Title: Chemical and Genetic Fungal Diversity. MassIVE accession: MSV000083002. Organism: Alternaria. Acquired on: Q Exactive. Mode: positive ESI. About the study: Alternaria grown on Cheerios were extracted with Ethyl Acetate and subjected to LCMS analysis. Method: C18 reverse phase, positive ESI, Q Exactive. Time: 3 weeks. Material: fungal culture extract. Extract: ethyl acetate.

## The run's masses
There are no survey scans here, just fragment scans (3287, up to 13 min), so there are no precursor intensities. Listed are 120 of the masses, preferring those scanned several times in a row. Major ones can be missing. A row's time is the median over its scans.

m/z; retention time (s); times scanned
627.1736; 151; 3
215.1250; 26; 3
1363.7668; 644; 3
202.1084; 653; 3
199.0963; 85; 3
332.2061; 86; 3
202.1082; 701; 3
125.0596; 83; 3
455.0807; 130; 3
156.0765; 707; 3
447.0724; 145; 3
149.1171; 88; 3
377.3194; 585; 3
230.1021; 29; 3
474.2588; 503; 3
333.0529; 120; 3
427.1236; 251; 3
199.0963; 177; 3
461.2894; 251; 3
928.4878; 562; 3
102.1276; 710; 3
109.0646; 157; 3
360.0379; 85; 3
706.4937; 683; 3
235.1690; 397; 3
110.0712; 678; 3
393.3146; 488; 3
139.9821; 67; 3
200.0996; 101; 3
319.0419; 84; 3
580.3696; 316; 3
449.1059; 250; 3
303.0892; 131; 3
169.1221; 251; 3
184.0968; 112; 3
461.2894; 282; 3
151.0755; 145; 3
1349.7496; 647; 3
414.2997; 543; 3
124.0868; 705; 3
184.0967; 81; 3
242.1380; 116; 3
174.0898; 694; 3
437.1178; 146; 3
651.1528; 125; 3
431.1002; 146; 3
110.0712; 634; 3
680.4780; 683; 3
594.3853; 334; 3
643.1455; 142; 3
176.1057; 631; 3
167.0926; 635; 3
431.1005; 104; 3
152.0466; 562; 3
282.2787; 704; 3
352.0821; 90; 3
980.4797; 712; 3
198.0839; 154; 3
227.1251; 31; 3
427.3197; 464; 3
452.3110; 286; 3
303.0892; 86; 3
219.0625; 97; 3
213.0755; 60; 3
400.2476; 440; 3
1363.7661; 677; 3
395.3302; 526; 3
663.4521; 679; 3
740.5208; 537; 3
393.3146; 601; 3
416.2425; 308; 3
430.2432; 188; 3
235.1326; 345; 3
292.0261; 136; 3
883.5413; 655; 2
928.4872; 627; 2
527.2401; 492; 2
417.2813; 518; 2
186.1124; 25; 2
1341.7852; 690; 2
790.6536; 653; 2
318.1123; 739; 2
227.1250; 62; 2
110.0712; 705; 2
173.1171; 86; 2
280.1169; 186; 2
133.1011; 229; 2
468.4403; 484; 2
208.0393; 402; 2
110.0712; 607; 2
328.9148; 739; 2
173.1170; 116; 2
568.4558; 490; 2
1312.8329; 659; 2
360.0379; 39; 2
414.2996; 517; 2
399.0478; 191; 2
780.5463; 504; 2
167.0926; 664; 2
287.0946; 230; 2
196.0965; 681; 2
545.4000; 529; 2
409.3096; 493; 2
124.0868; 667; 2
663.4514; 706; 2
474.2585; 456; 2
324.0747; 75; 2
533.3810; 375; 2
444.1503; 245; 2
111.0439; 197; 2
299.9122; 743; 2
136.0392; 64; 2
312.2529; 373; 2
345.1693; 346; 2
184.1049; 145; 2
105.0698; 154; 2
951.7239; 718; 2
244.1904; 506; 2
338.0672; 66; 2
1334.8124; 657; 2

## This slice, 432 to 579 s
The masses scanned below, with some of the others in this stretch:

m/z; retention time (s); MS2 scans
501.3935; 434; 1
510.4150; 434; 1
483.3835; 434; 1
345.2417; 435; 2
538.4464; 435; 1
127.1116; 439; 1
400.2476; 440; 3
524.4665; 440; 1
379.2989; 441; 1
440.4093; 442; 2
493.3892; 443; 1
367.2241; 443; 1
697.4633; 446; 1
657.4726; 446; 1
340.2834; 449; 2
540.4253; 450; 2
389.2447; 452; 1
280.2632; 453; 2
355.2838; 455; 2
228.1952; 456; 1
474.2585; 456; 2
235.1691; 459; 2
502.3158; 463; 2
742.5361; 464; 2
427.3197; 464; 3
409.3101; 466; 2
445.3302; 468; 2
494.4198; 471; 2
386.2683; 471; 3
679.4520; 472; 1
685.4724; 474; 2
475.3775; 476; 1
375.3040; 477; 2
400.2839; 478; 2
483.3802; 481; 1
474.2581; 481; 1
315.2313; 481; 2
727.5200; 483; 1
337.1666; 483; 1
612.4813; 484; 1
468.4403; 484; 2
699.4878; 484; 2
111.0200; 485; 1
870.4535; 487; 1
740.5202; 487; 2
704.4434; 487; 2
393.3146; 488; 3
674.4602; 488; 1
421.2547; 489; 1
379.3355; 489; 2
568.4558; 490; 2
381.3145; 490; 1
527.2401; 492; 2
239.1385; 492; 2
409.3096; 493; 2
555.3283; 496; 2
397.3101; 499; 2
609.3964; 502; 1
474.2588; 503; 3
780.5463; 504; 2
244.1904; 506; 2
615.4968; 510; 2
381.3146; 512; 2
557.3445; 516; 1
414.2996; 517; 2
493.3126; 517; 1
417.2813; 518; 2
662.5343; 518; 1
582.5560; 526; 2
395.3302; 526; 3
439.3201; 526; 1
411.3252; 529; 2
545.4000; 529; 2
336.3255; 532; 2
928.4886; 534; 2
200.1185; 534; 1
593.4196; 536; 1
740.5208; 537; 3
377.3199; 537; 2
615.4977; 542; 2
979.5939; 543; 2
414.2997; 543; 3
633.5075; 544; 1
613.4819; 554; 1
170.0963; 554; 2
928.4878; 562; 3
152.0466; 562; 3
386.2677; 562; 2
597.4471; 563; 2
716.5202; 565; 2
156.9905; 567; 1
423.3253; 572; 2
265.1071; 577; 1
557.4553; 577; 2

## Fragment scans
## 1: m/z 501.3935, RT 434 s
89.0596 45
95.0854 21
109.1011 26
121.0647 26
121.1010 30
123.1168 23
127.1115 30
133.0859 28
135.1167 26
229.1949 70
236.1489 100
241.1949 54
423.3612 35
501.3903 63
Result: Best ion formula, uncertain: C32H53O4+.
Assigned peaks:
- 501.3903 precursor
- 423.3612 C30H47O+ loss of C2H6O3
- 241.1949 C18H25+
- 229.1949 C17H25+
- 135.1167 C10H15+
- 127.1115 C8H15O+
- 123.1168 C9H15+
- 121.1010 C9H13+
- 121.0647 C8H9O+
- 109.1011 C8H13+
- 95.0854 C7H11+

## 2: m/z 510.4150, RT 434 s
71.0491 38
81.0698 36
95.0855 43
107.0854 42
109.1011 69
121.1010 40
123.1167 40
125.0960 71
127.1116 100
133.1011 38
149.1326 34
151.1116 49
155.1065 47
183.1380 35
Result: Composition C30H56NO5+; not identified further.
Assigned peaks:
- 183.1380 C11H19O2+
- 155.1065 C9H15O2+
- 151.1116 C10H15O+
- 149.1326 C11H17+
- 133.1011 C10H13+
- 127.1116 C8H15O+
- 125.0960 C8H13O+
- 123.1167 C9H15+
- 121.1010 C9H13+
- 109.1011 C8H13+
- 107.0854 C8H11+
- 95.0855 C7H11+
- 81.0698 C6H9+
- 71.0491 C4H7O+

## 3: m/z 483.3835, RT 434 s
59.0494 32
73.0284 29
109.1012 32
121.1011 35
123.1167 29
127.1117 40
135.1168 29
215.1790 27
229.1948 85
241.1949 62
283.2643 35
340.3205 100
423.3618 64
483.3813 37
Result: Ion C32H51O3+, likely [M+H]+ of C32H50O3; structure open.
Assigned peaks:
- 483.3813 precursor
- 423.3618 C30H47O+ loss of C2H4O2
- 241.1949 C18H25+
- 229.1948 C17H25+
- 215.1790 C16H23+
- 135.1168 C10H15+
- 127.1117 C8H15O+
- 123.1167 C9H15+
- 121.1011 C9H13+
- 109.1012 C8H13+
- 73.0284 C3H5O2+
- 59.0494 C3H7O+

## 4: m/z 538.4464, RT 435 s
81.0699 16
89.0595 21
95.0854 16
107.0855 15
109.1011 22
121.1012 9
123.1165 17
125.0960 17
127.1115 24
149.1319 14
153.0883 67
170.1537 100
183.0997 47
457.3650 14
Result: Best ion formula, uncertain: C32H60NO5+. This scan alone may not settle the call.
Assigned peaks:
- 170.1537 C10H20NO+
- 149.1319 C11H17+
- 127.1115 C8H15O+
- 125.0960 C8H13O+
- 123.1165 C9H15+
- 121.1012 C9H13+
- 109.1011 C8H13+
- 107.0855 C8H11+
- 95.0854 C7H11+
- 81.0699 C6H9+

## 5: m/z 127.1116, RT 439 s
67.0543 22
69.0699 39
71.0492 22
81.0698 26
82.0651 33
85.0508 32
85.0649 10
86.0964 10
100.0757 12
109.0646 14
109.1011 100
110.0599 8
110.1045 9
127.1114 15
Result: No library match. No confident formula. Neutral losses: H2O to 109.1011, C2H6O to 81.0698, C4H8 to 71.0492. Fragments with one fitting formula: 109.1011 C8H13+, 86.0964 C5H12N+, 85.0649 C5H9O+, 82.0651 C5H8N+, 81.0698 C6H9+, 71.0492 C4H7O+, 69.0699 C5H9+, 67.0543 C5H7+.

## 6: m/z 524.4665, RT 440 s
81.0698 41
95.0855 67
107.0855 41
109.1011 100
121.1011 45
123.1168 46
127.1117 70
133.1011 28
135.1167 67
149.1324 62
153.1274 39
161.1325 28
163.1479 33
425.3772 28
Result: Best ion formula, uncertain: C32H62NO4+.
Assigned peaks:
- 425.3772 C30H49O+
- 163.1479 C12H19+
- 161.1325 C12H17+
- 153.1274 C10H17O+
- 149.1324 C11H17+
- 135.1167 C10H15+
- 133.1011 C10H13+
- 127.1117 C8H15O+
- 123.1168 C9H15+
- 121.1011 C9H13+
- 109.1011 C8H13+
- 107.0855 C8H11+
- 95.0855 C7H11+
- 81.0698 C6H9+

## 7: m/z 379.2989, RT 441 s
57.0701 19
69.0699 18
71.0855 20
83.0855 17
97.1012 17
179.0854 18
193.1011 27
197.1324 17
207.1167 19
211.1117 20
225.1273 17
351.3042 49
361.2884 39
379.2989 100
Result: Composition C27H39O+; not identified further.
Assigned peaks:
- 379.2989 precursor
- 361.2884 C27H37+ loss of H2O
- 351.3042 C26H39+ loss of CO
- 225.1273 C16H17O+
- 211.1117 C15H15O+
- 207.1167 C16H15+
- 197.1324 C15H17+
- 193.1011 C15H13+
- 179.0854 C14H11+
- 97.1012 C7H13+
- 83.0855 C6H11+
- 71.0855 C5H11+
- 69.0699 C5H9+
- 57.0701 C4H9+

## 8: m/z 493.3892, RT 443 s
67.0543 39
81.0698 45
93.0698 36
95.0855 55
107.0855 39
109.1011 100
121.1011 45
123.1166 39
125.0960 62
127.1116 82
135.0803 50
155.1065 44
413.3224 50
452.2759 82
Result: Ion C30H53O5+, likely [M+H]+ of C30H52O5; structure open. Class: Prenol lipids.
Assigned peaks:
- 155.1065 C9H15O2+
- 135.0803 C9H11O+
- 127.1116 C8H15O+
- 125.0960 C8H13O+
- 123.1166 C9H15+
- 121.1011 C9H13+
- 109.1011 C8H13+
- 107.0855 C8H11+
- 95.0855 C7H11+
- 93.0698 C7H9+
- 81.0698 C6H9+
- 67.0543 C5H7+

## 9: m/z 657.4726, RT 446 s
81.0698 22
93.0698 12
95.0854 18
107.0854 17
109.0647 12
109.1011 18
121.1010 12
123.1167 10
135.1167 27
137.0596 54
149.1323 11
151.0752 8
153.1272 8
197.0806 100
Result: Formula only (level 4): C40H64O7, [M+H]+.
Assigned peaks:
- 197.0806 C10H13O4+
- 153.1272 C10H17O+
- 151.0752 C9H11O2+
- 149.1323 C11H17+
- 137.0596 C8H9O2+
- 135.1167 C10H15+
- 123.1167 C9H15+
- 121.1010 C9H13+
- 109.1011 C8H13+
- 109.0647 C7H9O+
- 107.0854 C8H11+
- 95.0854 C7H11+
- 93.0698 C7H9+
- 81.0698 C6H9+

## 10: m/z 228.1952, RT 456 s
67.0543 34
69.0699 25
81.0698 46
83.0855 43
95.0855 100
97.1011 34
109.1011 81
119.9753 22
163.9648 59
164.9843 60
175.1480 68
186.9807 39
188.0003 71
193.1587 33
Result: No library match. No confident formula. Neutral losses: H2O + NH3 to 193.1587. Fragments with one fitting formula: 109.1011 C8H13+, 97.1011 C7H13+, 95.0855 C7H11+, 83.0855 C6H11+, 81.0698 C6H9+, 69.0699 C5H9+, 67.0543 C5H7+.

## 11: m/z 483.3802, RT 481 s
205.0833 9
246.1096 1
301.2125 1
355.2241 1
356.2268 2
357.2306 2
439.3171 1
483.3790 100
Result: Best ion formula, uncertain: C30H52NaO3+. This scan alone may not settle the call.
Assigned peaks:
- 483.3790 precursor
- 439.3171 C27H44NaO3+ loss of C3H8
- 355.2241 C21H32NaO3+
- 301.2125 C18H30NaO2+
- 205.0833 C10H14NaO3+
Ranked candidates for C30H52O3 [M+Na]+:
- Protopanaxadiol, CC(C)=CCCC(C)(O)C1CCC2(C)C1C(O)CC1C3(C)CCC(O)C(C)(C)C3CCC12C 0.13
- other 0.87

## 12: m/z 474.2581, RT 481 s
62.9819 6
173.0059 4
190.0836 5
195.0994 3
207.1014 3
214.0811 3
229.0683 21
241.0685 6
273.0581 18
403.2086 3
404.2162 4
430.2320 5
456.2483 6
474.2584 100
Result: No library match. No confident formula. Neutral losses: H2O to 456.2483.

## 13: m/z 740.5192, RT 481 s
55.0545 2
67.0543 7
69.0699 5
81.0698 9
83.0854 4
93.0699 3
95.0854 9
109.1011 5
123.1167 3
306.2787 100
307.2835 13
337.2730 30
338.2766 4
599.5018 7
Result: Ion C41H75NO8P+, likely [M+H]+ of C41H74NO8P; structure open. Class: Glycerophospholipids.
Assigned peaks:
- 599.5018 C39H67O4+
- 337.2730 C21H37O3+
- 306.2787 C20H36NO+
- 109.1011 C8H13+
- 95.0854 C7H11+
- 81.0698 C6H9+
- 69.0699 C5H9+
- 67.0543 C5H7+

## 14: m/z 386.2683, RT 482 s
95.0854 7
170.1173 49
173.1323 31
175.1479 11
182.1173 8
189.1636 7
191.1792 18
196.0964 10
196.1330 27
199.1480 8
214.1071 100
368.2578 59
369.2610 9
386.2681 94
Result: Ion C24H36NO3+, likely [M+H]+ of C24H35NO3; structure open.
Assigned peaks:
- 386.2681 precursor
- 368.2578 C24H34NO2+ loss of H2O
- 199.1480 C15H19+
- 196.1330 C11H18NO2+
- 196.0964 C10H14NO3+
- 191.1792 C14H23+
- 189.1636 C14H21+
- 182.1173 C10H16NO2+
- 175.1479 C13H19+
- 173.1323 C13H17+
- 170.1173 C9H16NO2+
- 95.0854 C7H11+

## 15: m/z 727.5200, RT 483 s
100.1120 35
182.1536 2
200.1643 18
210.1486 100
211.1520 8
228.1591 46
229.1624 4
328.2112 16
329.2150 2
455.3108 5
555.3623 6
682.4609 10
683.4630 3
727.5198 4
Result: Best ion formula, uncertain: C38H71N4O9+.
Assigned peaks:
- 727.5198 precursor
- 682.4609 C36H64N3O9+ loss of C2H7N
- 555.3623 C29H51N2O8+
- 455.3108 C24H43N2O6+
- 328.2112 C17H30NO5+
- 228.1591 C12H22NO3+
- 210.1486 C12H20NO2+
- 200.1643 C11H22NO2+
- 100.1120 C6H14N+

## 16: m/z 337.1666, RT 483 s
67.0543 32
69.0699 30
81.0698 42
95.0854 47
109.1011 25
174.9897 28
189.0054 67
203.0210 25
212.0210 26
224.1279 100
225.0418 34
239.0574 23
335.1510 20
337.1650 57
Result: Likely metal adduct ion.

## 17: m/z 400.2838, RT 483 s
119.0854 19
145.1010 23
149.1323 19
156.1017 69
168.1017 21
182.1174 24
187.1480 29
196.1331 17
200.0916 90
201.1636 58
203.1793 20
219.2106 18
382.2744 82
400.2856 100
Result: Ion C25H38NO3+, likely [M+H]+ of C25H37NO3; structure open.
Assigned peaks:
- 400.2856 precursor
- 382.2744 C25H36NO2+ loss of H2O
- 219.2106 C16H27+
- 203.1793 C15H23+
- 201.1636 C15H21+
- 196.1331 C11H18NO2+
- 187.1480 C14H19+
- 182.1174 C10H16NO2+
- 168.1017 C9H14NO2+
- 156.1017 C8H14NO2+
- 149.1323 C11H17+
- 145.1010 C11H13+
- 119.0854 C9H11+
Ranked candidates for C25H37NO3 [M+H]+:
- CC=C(C)C1C(C)=CC2CCCC(C)C2C1C(=O)C1=C(O)C(C(C)C)N(C)C1=O 0.42
- CC=C(C)C1C(C)=CC2CCCC(C)C2C1C(O)=C1C(=O)NC(C(C)CC)C1=O (in silico) 0.04
- other 0.54

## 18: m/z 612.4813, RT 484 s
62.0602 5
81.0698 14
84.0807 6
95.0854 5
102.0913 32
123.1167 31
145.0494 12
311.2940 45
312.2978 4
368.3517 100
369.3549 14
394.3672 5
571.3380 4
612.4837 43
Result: Best ion formula, uncertain: C35H66NO7+.
Assigned peaks:
- 612.4837 precursor
- 394.3672 C25H48NO2+
- 368.3517 C23H46NO2+
- 311.2940 C20H39O2+
- 145.0494 C6H9O4+
- 123.1167 C9H15+
- 102.0913 C5H12NO+
- 95.0854 C7H11+
- 84.0807 C5H10N+
- 81.0698 C6H9+
- 62.0602 C2H8NO+
Ranked candidates for C35H65NO7 [M+H]+:
- CCCCCCCCCCCCCCCCCC(=O)OCCN1C(C)(C)CC(OC(=O)CCC(=O)OCCO)CC1(C)C (in silico) 0.20
- other 0.80

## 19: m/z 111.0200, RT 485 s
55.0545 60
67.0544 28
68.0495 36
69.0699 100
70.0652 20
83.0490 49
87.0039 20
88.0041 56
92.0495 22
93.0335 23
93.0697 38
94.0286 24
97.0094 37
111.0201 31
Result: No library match. No confident formula.

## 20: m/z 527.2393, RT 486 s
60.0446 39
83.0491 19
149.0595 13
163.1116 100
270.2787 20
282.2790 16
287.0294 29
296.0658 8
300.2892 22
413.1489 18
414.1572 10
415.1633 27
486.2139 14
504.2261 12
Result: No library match. No confident formula. Fragments with one fitting formula: 163.1116 C11H15O+, 83.0491 C5H7O+, 60.0446 C2H6NO+.

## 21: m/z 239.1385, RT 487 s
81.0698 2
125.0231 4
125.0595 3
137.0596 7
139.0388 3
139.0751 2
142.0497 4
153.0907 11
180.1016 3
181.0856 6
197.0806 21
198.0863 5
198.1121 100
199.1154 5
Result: Best ion formula, uncertain: C12H19N2O3+.
Assigned peaks:
- 198.1121 C10H16NO3+ loss of C2H3N
- 181.0856 C10H13O3+ loss of C2H6N2
- 153.0907 C9H13O2+ loss of C3H6N2O
- 142.0497 C6H8NO3+ loss of C6H11N
- 137.0596 C8H9O2+
- 125.0231 C6H5O3+

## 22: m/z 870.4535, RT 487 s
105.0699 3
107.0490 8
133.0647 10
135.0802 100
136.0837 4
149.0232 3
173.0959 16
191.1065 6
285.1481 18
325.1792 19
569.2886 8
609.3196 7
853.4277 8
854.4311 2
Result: Ion C54H64NO9+, likely [M+NH4]+ of C54H60O9; structure open. Class: Benzene and substituted derivatives.
Assigned peaks:
- 853.4277 C54H61O9+ loss of NH3
- 609.3196 C39H45O6+
- 569.2886 C36H41O6+
- 325.1792 C21H25O3+
- 285.1481 C18H21O3+
- 191.1065 C12H15O2+
- 173.0959 C12H13O+
- 135.0802 C9H11O+
- 133.0647 C9H9O+
- 107.0490 C7H7O+
Ranked candidates for C54H60O9 [M+NH4]+:
- CC1(C)c2ccc(cc2)OCC(O)COc2ccc(cc2)C(C)(C)c2ccc(cc2)OCC(O)COc2ccc(cc2)C(C)(C)c2ccc(cc2)OCC(O)COc2ccc1cc2 0.16
- CC(C)(c1ccc(O)cc1)c1ccc(OCC(O)COc2ccc(C(C)(C)c3ccc(OCC(O)COc4ccc(C(C)(C)c5ccc(OCC6CO6)cc5)cc4)cc3)cc2)cc1 (in silico) 0.06
- C=C(C)c1ccccc1OCC(O)COc1ccc(C(C)(C)c2ccc(OCC(O)COc3ccc(C(C)(C)c4ccc(OCC(O)COc5ccccc5)cc4)cc3)cc2)cc1 (in silico) 0.03
- other 0.75

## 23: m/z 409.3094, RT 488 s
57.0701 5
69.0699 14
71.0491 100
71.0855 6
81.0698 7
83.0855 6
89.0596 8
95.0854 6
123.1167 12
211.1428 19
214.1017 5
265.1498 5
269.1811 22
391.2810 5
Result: Best ion formula, uncertain: C28H41O2+. This scan alone may not settle the call.
Assigned peaks:
- 123.1167 C9H15+
- 95.0854 C7H11+
- 83.0855 C6H11+
- 81.0698 C6H9+
- 71.0855 C5H11+
- 71.0491 C4H7O+
- 69.0699 C5H9+
- 57.0701 C4H9+

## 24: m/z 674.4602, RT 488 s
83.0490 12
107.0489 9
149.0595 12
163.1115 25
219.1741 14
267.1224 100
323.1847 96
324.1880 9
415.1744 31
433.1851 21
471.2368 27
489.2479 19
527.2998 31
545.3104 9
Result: [M+NH4]+ of C39H60O8, probably CC(C)(C)c1cc(CCC(=O)OCC(CO)(CO)COC(=O)CCc2cc(C(C)(C)C)c(O)c(C(C)(C)C)c2)cc(C(C)(C)C)c1O. Class: Benzene and substituted derivatives.
Assigned peaks:
- 545.3104 C31H45O8+
- 489.2479 C27H37O8+
- 433.1851 C23H29O8+
- 323.1847 C18H27O5+
- 267.1224 C14H19O5+
- 219.1741 C15H23O+ (piece *Cc1cc(C(C)(C)C)c(O)c(C(C)(C)C)c1)
- 163.1115 C11H15O+
- 149.0595 C9H9O2+
- 107.0489 C7H7O+ hydroxybenzyl
- 83.0490 C5H7O+
Ranked candidates for C39H60O8 [M+NH4]+:
- CC(C)(C)c1cc(CCC(=O)OCC(CO)(CO)COC(=O)CCc2cc(C(C)(C)C)c(O)c(C(C)(C)C)c2)cc(C(C)(C)C)c1O 0.76
- other 0.24

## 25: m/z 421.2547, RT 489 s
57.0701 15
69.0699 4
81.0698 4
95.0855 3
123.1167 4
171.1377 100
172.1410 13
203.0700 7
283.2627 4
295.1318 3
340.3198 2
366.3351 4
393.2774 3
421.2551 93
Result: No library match. No confident formula. Fragments with one fitting formula: 171.1377 C10H19O2+, 57.0701 C4H9+.

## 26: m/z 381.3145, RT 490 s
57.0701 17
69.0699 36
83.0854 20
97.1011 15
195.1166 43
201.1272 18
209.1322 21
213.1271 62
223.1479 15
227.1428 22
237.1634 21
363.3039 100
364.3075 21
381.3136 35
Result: Composition C27H41O+; not identified further.
Assigned peaks:
- 381.3136 precursor
- 363.3039 C27H39+ loss of H2O
- 237.1634 C18H21+
- 227.1428 C16H19O+
- 223.1479 C17H19+
- 213.1271 C15H17O+
- 209.1322 C16H17+
- 201.1272 C14H17O+
- 195.1166 C15H15+
- 97.1011 C7H13+
- 83.0854 C6H11+
- 69.0699 C5H9+
- 57.0701 C4H9+

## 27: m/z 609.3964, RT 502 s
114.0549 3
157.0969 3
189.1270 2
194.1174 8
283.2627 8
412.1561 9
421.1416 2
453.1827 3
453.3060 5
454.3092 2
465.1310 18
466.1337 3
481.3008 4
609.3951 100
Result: Ion C30H53N6O7+, likely [M+H]+ of C30H52N6O7; structure open. Class: Peptidomimetics.
Assigned peaks:
- 609.3951 precursor
- 481.3008 C24H41N4O6+
- 453.3060 C23H41N4O5+
- 283.2627 C18H35O2+
- 194.1174 C11H16NO2+
- 189.1270 C13H17O+
- 157.0969 C7H13N2O2+
- 114.0549 C5H8NO2+

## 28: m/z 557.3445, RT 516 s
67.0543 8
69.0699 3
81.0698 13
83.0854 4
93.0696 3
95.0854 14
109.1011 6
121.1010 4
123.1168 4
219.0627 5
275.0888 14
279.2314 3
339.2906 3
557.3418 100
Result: Ion C31H50NaO7+, likely [M+Na]+ of C31H50O7; structure open.
Assigned peaks:
- 557.3418 precursor
- 279.2314 C18H31O2+
- 275.0888 C13H16NaO5+
- 219.0627 C10H12NaO4+
- 123.1168 C9H15+
- 121.1010 C9H13+
- 109.1011 C8H13+
- 95.0854 C7H11+
- 93.0696 C7H9+
- 83.0854 C6H11+
- 81.0698 C6H9+
- 69.0699 C5H9+
- 67.0543 C5H7+

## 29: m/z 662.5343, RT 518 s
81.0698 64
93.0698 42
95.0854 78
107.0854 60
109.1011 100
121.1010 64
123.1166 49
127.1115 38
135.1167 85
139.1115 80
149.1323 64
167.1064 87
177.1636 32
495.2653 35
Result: Ion C40H72NO6+, likely [M+NH4]+ of C40H68O6; structure open.
Assigned peaks:
- 177.1636 C13H21+
- 167.1064 C10H15O2+
- 149.1323 C11H17+
- 139.1115 C9H15O+
- 135.1167 C10H15+
- 127.1115 C8H15O+
- 123.1166 C9H15+
- 121.1010 C9H13+
- 109.1011 C8H13+
- 107.0854 C8H11+
- 95.0854 C7H11+
- 93.0698 C7H9+
- 81.0698 C6H9+

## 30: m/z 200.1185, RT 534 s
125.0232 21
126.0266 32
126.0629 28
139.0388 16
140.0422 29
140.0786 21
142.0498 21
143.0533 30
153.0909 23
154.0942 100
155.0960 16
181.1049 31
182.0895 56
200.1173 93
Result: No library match. No confident formula.

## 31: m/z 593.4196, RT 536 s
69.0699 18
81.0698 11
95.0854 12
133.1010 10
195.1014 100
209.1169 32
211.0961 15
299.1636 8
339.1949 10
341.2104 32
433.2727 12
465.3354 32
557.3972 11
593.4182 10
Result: Best ion formula, uncertain: C38H57O5+.
Assigned peaks:
- 593.4182 precursor
- 557.3972 C38H53O3+ loss of 2 H2O
- 465.3354 C31H45O3+
- 433.2727 C29H37O3+
- 341.2104 C22H29O3+
- 339.1949 C22H27O3+
- 299.1636 C19H23O3+
- 211.0961 C11H15O4+
- 209.1169 C12H17O3+
- 195.1014 C11H15O3+
- 133.1010 C10H13+
- 95.0854 C7H11+
- 81.0698 C6H9+
- 69.0699 C5H9+

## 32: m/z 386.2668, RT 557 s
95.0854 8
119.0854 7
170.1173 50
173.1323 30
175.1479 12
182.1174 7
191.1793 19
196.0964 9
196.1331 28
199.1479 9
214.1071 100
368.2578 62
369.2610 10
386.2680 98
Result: Ion C24H36NO3+, likely [M+H]+ of C24H35NO3; structure open.
Assigned peaks:
- 386.2680 precursor
- 368.2578 C24H34NO2+ loss of H2O
- 199.1479 C15H19+
- 196.1331 C11H18NO2+
- 196.0964 C10H14NO3+
- 191.1793 C14H23+
- 182.1174 C10H16NO2+
- 175.1479 C13H19+
- 173.1323 C13H17+
- 170.1173 C9H16NO2+
- 119.0854 C9H11+
- 95.0854 C7H11+

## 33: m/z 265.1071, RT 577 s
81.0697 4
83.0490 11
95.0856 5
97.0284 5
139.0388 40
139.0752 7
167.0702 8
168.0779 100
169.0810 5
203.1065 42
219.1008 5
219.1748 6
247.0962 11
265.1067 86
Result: Tentatively COc1cc(C(C)C2OC(=O)C=C2C)oc(=O)c1C or a related isomer (C14H16O5, [M+H]+).
Assigned peaks:
- 265.1067 precursor
- 247.0962 C14H15O4+ loss of H2O
- 219.1008 C13H15O3+ loss of CH2O2
- 203.1065 C13H15O2+ loss of CH2O3
- 168.0779 C9H12O3+•
- 167.0702 C9H11O3+ loss of C5H6O2
- 139.0752 C8H11O2+
- 139.0388 C7H7O3+
- 97.0284 C5H5O2+
- 95.0856 C7H11+
- 83.0490 C5H7O+
- 81.0697 C6H9+
Ranked candidates for C14H16O5 [M+H]+:
- COc1cc(C(C)C2OC(=O)C=C2C)oc(=O)c1C 0.31
- other 0.69

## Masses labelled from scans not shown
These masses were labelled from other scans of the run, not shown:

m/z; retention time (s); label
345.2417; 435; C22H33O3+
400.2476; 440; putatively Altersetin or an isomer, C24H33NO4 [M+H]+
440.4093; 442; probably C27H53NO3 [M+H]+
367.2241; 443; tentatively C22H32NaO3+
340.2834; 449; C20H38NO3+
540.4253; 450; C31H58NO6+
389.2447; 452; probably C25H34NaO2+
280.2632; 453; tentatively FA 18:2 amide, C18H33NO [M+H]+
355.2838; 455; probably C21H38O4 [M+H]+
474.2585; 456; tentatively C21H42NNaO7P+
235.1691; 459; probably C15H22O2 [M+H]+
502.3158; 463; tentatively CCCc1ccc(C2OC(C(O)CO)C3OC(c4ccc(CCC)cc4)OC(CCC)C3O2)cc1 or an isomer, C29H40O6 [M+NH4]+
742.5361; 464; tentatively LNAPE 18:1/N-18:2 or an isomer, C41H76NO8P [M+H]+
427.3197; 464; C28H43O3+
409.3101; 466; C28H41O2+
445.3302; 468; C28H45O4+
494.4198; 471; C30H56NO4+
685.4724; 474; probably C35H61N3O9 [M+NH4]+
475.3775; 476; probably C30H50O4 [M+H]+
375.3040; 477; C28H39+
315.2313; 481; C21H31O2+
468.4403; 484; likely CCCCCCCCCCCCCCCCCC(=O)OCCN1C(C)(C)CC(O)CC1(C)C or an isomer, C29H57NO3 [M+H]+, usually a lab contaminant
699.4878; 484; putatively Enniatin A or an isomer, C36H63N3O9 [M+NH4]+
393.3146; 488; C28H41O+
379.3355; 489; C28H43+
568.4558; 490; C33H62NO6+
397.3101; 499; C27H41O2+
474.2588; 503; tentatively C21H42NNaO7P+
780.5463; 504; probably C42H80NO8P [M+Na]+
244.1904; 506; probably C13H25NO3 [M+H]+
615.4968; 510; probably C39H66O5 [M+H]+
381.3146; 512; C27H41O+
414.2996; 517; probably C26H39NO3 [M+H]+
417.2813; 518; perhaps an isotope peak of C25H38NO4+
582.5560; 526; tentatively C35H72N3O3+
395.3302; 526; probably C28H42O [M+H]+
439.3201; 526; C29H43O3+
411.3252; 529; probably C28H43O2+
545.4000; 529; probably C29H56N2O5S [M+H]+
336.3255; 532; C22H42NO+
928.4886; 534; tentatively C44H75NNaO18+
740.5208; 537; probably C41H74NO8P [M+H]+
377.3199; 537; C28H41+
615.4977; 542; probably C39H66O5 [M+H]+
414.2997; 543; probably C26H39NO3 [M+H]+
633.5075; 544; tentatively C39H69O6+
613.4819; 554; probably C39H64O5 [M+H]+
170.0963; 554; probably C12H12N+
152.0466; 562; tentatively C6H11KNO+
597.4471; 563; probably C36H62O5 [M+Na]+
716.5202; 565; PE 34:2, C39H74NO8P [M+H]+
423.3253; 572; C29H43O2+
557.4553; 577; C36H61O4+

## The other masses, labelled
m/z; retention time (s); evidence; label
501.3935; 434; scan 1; tentatively C32H53O4+
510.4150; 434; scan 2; C30H56NO5+
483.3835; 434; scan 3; probably C32H50O3 [M+H]+
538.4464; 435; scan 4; tentatively C32H60NO5+
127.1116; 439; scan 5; not assigned
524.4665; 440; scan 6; tentatively C32H62NO4+
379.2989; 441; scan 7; C27H39O+
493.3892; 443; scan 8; probably C30H52O5 [M+H]+
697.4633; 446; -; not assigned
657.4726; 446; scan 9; probably C40H64O7 [M+H]+
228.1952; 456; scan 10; not assigned
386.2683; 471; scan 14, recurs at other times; probably C24H35NO3 [M+H]+ (perhaps background, or a peak's tail)
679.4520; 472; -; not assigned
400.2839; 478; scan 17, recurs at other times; probably C25H37NO3 [M+H]+ (perhaps background, or a peak's tail)
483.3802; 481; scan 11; tentatively C30H52NaO3+
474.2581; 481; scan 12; not assigned
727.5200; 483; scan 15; tentatively C38H71N4O9+
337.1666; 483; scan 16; probably a metal adduct ion
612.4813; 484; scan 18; tentatively C35H66NO7+
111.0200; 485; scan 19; not assigned
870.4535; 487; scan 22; probably C54H60O9 [M+NH4]+
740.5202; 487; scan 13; probably C41H74NO8P [M+H]+
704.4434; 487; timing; probably [M+Na]+ of the molecule that gives 699.4878 (putatively Enniatin A or an isomer)
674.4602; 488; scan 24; likely CC(C)(C)c1cc(CCC(=O)OCC(CO)(CO)COC(=O)CCc2cc(C(C)(C)C)c(O)c(C(C)(C)C)c2)cc(C(C)(C)C)c1O, C39H60O8 [M+NH4]+, usually a lab contaminant
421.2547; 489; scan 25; not assigned
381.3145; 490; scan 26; C27H41O+
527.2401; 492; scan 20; not assigned
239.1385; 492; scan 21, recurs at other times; tentatively C12H19N2O3+ (perhaps background, or a peak's tail)
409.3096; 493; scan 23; tentatively C28H41O2+
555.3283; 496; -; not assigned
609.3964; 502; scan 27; probably C30H52N6O7 [M+H]+
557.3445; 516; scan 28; probably C31H50O7 [M+Na]+
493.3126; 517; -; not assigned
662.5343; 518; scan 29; probably C40H68O6 [M+NH4]+
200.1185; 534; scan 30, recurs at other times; not assigned (perhaps background, or a peak's tail)
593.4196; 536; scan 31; tentatively C38H57O5+
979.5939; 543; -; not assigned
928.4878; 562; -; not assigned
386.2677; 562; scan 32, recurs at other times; probably C24H35NO3 [M+H]+ (perhaps background, or a peak's tail)
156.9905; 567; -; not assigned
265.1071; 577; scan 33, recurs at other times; tentatively COc1cc(C(C)C2OC(=O)C=C2C)oc(=O)c1C or an isomer, C14H16O5 [M+H]+ (perhaps background, or a peak's tail)

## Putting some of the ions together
- At 484 s, 2 masses probably come from one molecule, putatively Enniatin A or an isomer (C36H63N3O9): 699.4878 [M+NH4]+ and 704.4434 [M+Na]+.